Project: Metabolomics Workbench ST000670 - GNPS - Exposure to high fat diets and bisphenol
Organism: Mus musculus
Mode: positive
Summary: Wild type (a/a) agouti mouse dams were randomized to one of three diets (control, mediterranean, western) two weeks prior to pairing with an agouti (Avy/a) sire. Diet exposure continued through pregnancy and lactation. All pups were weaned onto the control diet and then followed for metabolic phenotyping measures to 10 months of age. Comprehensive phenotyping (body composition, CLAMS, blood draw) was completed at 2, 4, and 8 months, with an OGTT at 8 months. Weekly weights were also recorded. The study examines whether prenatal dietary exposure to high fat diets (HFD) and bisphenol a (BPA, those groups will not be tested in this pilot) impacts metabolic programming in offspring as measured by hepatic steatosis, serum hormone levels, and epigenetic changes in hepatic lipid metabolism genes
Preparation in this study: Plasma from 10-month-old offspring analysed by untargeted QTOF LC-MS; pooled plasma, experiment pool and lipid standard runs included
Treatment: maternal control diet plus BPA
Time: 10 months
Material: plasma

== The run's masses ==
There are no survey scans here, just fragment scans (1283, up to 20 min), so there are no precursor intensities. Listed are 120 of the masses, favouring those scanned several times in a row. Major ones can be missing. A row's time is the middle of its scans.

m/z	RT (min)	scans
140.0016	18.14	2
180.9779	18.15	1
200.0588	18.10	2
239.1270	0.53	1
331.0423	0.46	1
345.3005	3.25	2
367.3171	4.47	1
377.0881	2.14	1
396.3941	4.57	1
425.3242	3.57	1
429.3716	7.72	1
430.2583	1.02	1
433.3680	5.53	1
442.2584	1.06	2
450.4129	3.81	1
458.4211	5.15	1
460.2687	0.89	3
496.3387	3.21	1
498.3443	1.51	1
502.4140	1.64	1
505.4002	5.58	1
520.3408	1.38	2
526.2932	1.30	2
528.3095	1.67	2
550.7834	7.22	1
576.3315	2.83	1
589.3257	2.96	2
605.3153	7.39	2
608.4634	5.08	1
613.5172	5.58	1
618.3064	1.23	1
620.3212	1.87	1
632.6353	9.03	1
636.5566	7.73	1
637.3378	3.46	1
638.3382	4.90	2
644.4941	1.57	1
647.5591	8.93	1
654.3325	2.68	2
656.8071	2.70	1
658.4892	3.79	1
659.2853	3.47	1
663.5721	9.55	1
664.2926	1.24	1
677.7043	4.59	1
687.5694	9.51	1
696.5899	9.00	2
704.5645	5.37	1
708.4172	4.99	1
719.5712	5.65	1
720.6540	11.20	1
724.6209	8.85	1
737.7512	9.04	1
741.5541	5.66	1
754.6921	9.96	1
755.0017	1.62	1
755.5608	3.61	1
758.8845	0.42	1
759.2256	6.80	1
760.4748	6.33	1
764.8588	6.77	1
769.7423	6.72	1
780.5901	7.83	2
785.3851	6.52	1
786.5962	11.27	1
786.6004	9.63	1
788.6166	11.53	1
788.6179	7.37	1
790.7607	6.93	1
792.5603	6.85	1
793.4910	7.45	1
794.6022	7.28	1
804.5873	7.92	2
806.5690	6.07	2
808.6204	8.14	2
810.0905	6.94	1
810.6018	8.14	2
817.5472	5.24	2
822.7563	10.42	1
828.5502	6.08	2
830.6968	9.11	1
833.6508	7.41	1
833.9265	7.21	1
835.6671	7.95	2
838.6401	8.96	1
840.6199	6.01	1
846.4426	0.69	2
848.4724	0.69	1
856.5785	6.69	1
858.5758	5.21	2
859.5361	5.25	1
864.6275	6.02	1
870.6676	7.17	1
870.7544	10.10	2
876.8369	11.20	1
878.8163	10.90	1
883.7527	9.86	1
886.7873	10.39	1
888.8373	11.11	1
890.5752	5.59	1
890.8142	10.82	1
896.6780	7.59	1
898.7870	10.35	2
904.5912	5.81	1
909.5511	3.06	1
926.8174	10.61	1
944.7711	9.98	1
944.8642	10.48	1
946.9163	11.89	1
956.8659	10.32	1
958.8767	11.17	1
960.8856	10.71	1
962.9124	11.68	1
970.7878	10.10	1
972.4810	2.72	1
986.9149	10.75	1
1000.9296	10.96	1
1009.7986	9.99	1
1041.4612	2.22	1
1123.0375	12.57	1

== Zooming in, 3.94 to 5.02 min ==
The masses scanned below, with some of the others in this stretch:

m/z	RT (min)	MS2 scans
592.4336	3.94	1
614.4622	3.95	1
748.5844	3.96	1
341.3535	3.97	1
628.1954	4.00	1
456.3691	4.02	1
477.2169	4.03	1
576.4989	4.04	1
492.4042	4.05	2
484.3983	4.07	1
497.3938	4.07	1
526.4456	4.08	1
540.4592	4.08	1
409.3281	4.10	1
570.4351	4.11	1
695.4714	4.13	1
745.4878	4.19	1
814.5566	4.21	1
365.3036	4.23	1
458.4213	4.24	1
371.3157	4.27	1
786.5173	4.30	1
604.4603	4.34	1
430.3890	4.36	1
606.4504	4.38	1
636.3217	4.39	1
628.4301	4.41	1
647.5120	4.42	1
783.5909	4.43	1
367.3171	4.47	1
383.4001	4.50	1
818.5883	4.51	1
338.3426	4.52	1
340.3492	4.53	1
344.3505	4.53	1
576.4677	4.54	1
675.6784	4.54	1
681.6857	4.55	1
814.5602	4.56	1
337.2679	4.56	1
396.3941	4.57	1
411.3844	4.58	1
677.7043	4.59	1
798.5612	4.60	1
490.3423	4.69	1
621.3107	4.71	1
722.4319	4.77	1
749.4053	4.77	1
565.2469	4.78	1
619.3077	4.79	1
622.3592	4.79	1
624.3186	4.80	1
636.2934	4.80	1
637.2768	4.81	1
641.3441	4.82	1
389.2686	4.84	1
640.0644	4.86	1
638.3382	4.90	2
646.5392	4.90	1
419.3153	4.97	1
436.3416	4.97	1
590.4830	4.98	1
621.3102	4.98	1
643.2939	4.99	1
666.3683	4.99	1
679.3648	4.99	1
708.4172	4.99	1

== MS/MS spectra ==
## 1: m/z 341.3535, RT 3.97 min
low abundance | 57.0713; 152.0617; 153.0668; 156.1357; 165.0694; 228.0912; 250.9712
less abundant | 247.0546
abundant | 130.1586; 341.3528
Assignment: Ion C21H45N2O+, likely [M+H]+ of C21H44N2O; structure open. (p = 0.89). Likely class: Organic carbonic acids and derivatives. This scan alone may not settle the call.
Ranked candidates for C21H44N2O [M+H]+:
  1,1-dibutyl-3-dodecylurea, CCCCCCCCCCCCNC(=O)N(CCCC)CCCC, p=0.37
  something else, p=0.63

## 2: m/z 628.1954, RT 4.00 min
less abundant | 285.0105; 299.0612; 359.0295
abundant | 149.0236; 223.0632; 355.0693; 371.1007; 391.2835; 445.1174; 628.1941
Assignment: Likely siloxane background ion. (p = 0.95)

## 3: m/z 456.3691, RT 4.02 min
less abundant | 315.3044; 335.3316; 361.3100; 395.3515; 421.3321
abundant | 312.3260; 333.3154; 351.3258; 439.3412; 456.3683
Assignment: Assigned product ions: 439.3412 C26H47O5+, 351.3258 C23H43O2+. Composition C26H50NO5+; not identified further. (p = 0.99)

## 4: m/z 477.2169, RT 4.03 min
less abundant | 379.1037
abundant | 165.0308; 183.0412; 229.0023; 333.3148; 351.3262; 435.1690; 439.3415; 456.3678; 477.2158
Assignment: Mass differences fit C3H6 to 435.1690. Fragment formulas: 435.1690 C19H33O7P2+, 229.0023 C5H11O6P2+, 165.0308 C5H10O4P+. Tentative composition C22H39O7P2+. (p = 0.70)

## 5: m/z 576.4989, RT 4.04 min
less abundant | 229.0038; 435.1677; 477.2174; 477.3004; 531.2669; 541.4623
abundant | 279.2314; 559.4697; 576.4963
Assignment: Fragments: 559.4697 C36H63O4+, 541.4623 C36H61O3+, 279.2314 C18H31O2+. Ion C36H66NO4+, likely [M+NH4]+ of C36H62O4; structure open. (p = 0.75)

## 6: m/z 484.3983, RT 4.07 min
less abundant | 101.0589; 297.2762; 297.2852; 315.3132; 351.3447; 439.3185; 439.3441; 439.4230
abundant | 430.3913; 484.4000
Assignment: Ranked ion formulas (unconfirmed): C28H54NO5+ 0.23.

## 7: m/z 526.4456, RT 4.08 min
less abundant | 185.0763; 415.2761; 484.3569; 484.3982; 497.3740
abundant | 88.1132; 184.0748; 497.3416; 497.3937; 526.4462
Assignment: Mass differences fit C3H6 to 484.3982. Small ions: 88.1132 C5H14N+.

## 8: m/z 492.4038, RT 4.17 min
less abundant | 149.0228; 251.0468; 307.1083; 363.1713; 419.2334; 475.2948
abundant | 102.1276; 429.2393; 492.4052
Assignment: Small ions: 102.1276 C6H16N+. Ranked ion formulas (unconfirmed): C30H54NO4+ 0.23.

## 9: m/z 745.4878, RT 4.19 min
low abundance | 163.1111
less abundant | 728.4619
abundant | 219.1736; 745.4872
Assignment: Mass differences fit NH3 to 728.4619. Assigned ions: 728.4619 C44H62N3O6+, 163.1111 C11H15O+. [M+NH4]+ of C44H61N3O6; best candidate, uncertain: CC(C)(C)c1cc(Cn2c(=O)n(Cc3cc(C(C)(C)C)c(O)c(C(C)(C)C)c3)c(=O)n(Cc3cc(C(C)(C)C)c(O)c(C(C)(C)C)c3)c2=O)ccc1O. (p = 0.67). Likely class: Benzene and substituted derivatives.
Ranked candidates for C44H61N3O6 [M+NH4]+:
  CC(C)(C)c1cc(Cn2c(=O)n(Cc3cc(C(C)(C)C)c(O)c(C(C)(C)C)c3)c(=O)n(Cc3cc(C(C)(C)C)c(O)c(C(C)(C)C)c3)c2=O)ccc1O, p=0.67
  something else, p=0.33

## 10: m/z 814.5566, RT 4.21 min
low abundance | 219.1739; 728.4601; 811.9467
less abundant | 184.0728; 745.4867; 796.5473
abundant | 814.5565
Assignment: Mass differences fit H2O to 796.5473. Likely the lipid PC 36:4;O2 (C44H80NO10P, [M+H]+). This scan alone may not settle the call. (p = 0.71)

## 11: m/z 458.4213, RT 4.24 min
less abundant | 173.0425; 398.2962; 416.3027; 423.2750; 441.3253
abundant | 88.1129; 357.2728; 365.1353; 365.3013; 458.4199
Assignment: Tentative composition C27H56NO4+. This scan alone may not settle the call.

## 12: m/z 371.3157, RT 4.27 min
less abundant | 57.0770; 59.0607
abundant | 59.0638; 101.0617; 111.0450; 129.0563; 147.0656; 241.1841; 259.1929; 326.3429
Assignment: Small ions: 111.0450 C6H7O2+, 59.0607 C2H7N2+.

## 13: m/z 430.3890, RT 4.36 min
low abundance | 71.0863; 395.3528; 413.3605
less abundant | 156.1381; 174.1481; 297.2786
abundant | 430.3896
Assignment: Composition C25H52NO4+; not identified further. (p = 1.00) Likely class: Fatty Acyls.

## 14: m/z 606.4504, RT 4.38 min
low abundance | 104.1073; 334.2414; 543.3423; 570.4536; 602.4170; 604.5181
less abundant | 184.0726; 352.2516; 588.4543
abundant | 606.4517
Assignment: Fragment formulas: 184.0726 C5H15NO4P+, 104.1073 C5H14NO+. [M+H]+ of LPC 24:1, C32H64NO7P (rule-based lipid annotation). The chain is known only by its carbons and double bonds.

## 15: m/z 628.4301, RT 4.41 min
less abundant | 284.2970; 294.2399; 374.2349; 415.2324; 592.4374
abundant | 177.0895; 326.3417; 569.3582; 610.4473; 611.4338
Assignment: Elutes with scan 14, and the two masses fit one molecule, C32H64NO7P, as [M+H]+ there and [M+Na]+ here. So this ion is probably C32H64NNaO7P+.

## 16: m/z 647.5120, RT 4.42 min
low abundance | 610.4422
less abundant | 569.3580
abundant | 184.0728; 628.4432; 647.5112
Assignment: Lipid: SM 30:1;O2 (C35H71N2O6P, [M+H]+). Only the total of carbons and double bonds is known.

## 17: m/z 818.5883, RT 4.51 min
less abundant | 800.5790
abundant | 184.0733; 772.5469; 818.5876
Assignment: Mass differences fit C2H6O to 772.5469. Ion C44H85NO10P+, likely [M+H]+ of C44H84NO10P; structure open. (p = 0.72) Likely class: Glycerophospholipids. This scan alone may not settle the call.

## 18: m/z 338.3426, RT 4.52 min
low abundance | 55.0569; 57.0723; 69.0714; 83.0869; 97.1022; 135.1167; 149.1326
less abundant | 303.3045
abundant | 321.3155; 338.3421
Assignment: Composition C22H44NO+; not identified further. (p = 1.00) Likely class: Fatty Acyls.

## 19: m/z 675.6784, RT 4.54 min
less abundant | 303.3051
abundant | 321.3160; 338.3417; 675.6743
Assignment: Composition C44H87N2O2+; not identified further. (p = 0.98) Likely class: Fatty Acyls.

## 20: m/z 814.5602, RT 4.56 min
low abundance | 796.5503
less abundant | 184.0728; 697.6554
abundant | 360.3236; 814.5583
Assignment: Fragment formulas: 796.5503 C44H79NO9P+, 184.0728 C5H15NO4P+. Ion C44H81NO10P+, likely [M+H]+ of C44H80NO10P; structure open. (p = 0.78) Likely class: Glycerophospholipids.

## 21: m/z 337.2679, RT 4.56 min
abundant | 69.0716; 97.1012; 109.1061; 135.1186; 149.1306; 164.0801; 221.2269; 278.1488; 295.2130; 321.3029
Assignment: Small ions: 97.1012 C7H13+.

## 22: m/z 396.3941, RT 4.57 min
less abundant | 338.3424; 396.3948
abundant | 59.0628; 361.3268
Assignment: Tentative composition C24H50N3O+. Another ion of the same compound would help confirm this. Much of the strong signal is not assigned to this ion.

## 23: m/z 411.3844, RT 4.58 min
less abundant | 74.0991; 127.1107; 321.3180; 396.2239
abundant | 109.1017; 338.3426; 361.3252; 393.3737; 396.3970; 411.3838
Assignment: Mass differences fit H2O to 393.3737. Tentative composition C26H51O3+. This scan alone may not settle the call.

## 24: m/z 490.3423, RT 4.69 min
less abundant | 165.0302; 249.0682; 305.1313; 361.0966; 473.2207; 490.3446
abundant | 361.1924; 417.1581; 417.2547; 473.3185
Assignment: Tentative composition C29H49NO3P+. (p = 0.78) Likely class: Benzene and substituted derivatives.

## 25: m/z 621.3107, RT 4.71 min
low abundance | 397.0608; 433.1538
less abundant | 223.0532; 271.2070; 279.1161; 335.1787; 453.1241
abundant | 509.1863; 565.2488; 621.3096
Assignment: Fragments: 565.2488 C29H43O7P2+, 509.1863 C25H35O7P2+, 453.1241 C21H27O7P2+, 433.1538 C19H31O7P2+, 271.2070 C19H27O+, 223.0532 C11H12O3P+. Ion C33H51O7P2+, likely [M+H]+ of C33H50O7P2; structure open. (p = 0.94)

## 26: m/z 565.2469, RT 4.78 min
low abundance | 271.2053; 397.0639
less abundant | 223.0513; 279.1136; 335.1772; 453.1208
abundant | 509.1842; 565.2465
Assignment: Mass differences fit C4H8 to 509.1842. Peaks explained: 509.1842 C25H35O7P2+, 453.1208 C21H27O7P2+, 223.0513 C11H12O3P+. Tentative composition C29H43O7P2+. (p = 0.58)

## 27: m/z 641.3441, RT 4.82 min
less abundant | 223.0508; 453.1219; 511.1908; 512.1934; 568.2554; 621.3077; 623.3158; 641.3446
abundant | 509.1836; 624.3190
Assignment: Mass differences fit NH3 to 624.3190. Ranked ion formulas (unconfirmed): C39H46N4NaO3+ 0.09.

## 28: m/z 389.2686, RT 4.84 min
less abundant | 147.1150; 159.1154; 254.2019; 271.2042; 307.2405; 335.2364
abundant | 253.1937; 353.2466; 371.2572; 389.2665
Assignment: Mass differences fit H2O to 371.2572, 2 H2O to 353.2466, 3 H2O to 335.2364. [M+H]+ of C24H36O4; best candidate, uncertain: 3,12-Diketocholanic acid, CC(CCC(=O)O)C1CCC2C3CCC4CC(=O)CCC4(C)C3CC(=O)C12C. (p = 0.59).
Ranked candidates for C24H36O4 [M+H]+:
  3,12-Diketocholanic acid, CC(CCC(=O)O)C1CCC2C3CCC4CC(=O)CCC4(C)C3CC(=O)C12C, p=0.59
  3,7-Diketocholanic acid, CC(CCC(=O)O)C1CCC2C3C(=O)CC4CC(=O)CCC4(C)C3CCC12C, p=0.04
  something else, p=0.37

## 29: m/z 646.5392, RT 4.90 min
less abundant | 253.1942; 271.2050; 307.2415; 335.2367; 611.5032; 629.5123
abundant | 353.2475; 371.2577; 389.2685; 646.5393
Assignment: Assigned product ions: 629.5123 C40H69O5+, 389.2685 C24H37O4+, 353.2475 C24H33O2+, 335.2367 C24H31O+, 271.2050 C19H27O+, 253.1942 C19H25+. Tentative composition C40H72NO5+. (p = 0.65)

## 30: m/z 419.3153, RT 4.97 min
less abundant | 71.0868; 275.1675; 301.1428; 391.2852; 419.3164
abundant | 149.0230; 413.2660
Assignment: Assigned ions: 391.2852 C24H39O4+, 149.0230 C8H5O3+. Composition C26H43O4+; not identified further. Much of the strong signal is not assigned to this ion.

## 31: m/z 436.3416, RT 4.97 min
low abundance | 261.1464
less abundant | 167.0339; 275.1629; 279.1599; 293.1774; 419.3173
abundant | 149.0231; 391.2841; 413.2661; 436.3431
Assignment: Mass differences fit NH3 to 419.3173, C2H7N to 391.2841. Ion C26H46NO4+, likely [M+NH4]+ of C26H42O4; structure open. (p = 0.88) Likely class: Benzene and substituted derivatives. This scan alone may not settle the call.

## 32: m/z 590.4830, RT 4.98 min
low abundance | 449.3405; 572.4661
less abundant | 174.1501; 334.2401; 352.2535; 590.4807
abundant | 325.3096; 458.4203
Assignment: Tentative composition C33H68NO5S+. This scan alone may not settle the call. (p = 0.77).
Ranked candidates for C33H67NO5S [M+H]+:
  2-(hexadecanoylamino)-3-hydroxyheptadecane-1-sulfonic acid, CCCCCCCCCCCCCCCC(=O)NC(CS(=O)(=O)O)C(O)CCCCCCCCCCCCCC, p=0.15
  3-hydroxy-2-(pentadecanoylamino)octadecane-1-sulfonic acid, CCCCCCCCCCCCCCCC(O)C(CS(=O)(=O)O)NC(=O)CCCCCCCCCCCCCC, p=0.04
  something else, p=0.81

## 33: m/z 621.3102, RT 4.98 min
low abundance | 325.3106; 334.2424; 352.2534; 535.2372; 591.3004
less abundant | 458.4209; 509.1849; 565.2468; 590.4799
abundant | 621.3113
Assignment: Mass differences fit CH2O to 591.3004, C4H8 to 565.2468. Tentative composition C33H51O7P2+. This scan alone may not settle the call. (p = 0.73).
Ranked candidates for C33H50O7P2 [M+H]+:
  CC(C)(C)c1ccc(OP2OCC3(CO2)COP(=O)(Oc2ccc(C(C)(C)C)cc2C(C)(C)C)OC3)c(C(C)(C)C)c1, p=0.22
  something else, p=0.78

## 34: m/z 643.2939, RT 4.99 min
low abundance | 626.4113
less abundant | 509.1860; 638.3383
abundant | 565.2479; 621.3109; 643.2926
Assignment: Mass differences fit C6H6 to 565.2479. Ion C33H50NaO7P2+, likely [M+Na]+ of C33H50O7P2; structure open. Much of the strong signal is not assigned to this ion.

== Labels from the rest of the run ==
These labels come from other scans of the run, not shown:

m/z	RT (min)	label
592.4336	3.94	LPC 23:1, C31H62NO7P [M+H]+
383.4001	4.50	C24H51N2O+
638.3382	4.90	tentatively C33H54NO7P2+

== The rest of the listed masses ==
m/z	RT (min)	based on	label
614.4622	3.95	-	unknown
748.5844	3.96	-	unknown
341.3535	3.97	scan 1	probably C21H44N2O [M+H]+
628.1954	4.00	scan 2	probably a siloxane background ion
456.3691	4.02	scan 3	C26H50NO5+
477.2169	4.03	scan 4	tentatively C22H39O7P2+
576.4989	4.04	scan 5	probably C36H62O4 [M+NH4]+
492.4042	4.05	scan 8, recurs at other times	unknown (perhaps background, or a peak's tail)
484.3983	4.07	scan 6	unknown
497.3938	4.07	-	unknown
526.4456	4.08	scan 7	unknown
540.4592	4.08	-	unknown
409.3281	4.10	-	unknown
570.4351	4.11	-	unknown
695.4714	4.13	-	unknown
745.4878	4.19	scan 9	tentatively CC(C)(C)c1cc(Cn2c(=O)n(Cc3cc(C(C)(C)C)c(O)c(C(C)(C)C)c3)c(=O)n(Cc3cc(C(C)(C)C)c(O)c(C(C)(C)C)c3)c2=O)ccc1O, C44H61N3O6 [M+NH4]+, usually a lab contaminant
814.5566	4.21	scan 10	likely PC 36:4;O2, C44H80NO10P [M+H]+
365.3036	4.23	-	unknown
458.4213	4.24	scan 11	tentatively C27H56NO4+
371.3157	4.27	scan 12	unknown
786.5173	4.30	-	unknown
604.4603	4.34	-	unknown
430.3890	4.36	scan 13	C25H52NO4+
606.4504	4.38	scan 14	LPC 24:1, C32H64NO7P [M+H]+
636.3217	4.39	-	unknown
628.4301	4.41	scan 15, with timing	probably [M+Na]+ of the molecule that gives 606.4504 (LPC 24:1)
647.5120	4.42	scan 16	SM 30:1;O2, C35H71N2O6P [M+H]+
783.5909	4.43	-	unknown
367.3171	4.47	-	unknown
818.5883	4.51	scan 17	probably C44H84NO10P [M+H]+
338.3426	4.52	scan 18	C22H44NO+
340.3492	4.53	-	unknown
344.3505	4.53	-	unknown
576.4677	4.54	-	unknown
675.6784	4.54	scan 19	C44H87N2O2+
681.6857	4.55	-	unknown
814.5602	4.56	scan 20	probably C44H80NO10P [M+H]+
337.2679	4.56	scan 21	unknown
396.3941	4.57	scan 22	tentatively C24H50N3O+ (the spectrum may be mixed)
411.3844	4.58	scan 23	tentatively C26H51O3+
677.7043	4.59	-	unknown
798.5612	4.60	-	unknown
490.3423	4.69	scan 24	tentatively C29H49NO3P+
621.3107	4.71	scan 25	probably C33H50O7P2 [M+H]+
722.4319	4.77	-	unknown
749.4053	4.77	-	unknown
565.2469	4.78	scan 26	tentatively C29H43O7P2+
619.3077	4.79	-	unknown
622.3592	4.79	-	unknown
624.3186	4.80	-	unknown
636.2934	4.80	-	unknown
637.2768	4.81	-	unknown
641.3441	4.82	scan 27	unknown
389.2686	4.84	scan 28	tentatively 3,12-Diketocholanic acid, C24H36O4 [M+H]+
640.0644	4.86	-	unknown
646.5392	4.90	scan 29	tentatively C40H72NO5+
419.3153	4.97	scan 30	probably C26H43O4+ (the spectrum may be mixed)
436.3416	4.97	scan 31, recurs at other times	probably C26H42O4 [M+NH4]+ (perhaps background, or a peak's tail)
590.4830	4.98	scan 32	tentatively C33H68NO5S+
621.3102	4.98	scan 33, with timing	probably [M+H]+ of the molecule that gives 643.2939 (C33H50O7P2)
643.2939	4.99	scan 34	probably C33H50O7P2 [M+Na]+ (the spectrum may be mixed)
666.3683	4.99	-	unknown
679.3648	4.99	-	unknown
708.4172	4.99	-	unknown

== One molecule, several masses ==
- At 4.38 min, 2 masses probably come from one molecule, LPC 24:1 (C32H64NO7P): 606.4504 [M+H]+ and 628.4301 [M+Na]+.
- At 4.99 min, 2 masses probably come from one molecule, C33H50O7P2: 643.2939 [M+Na]+ and 621.3102 [M+H]+.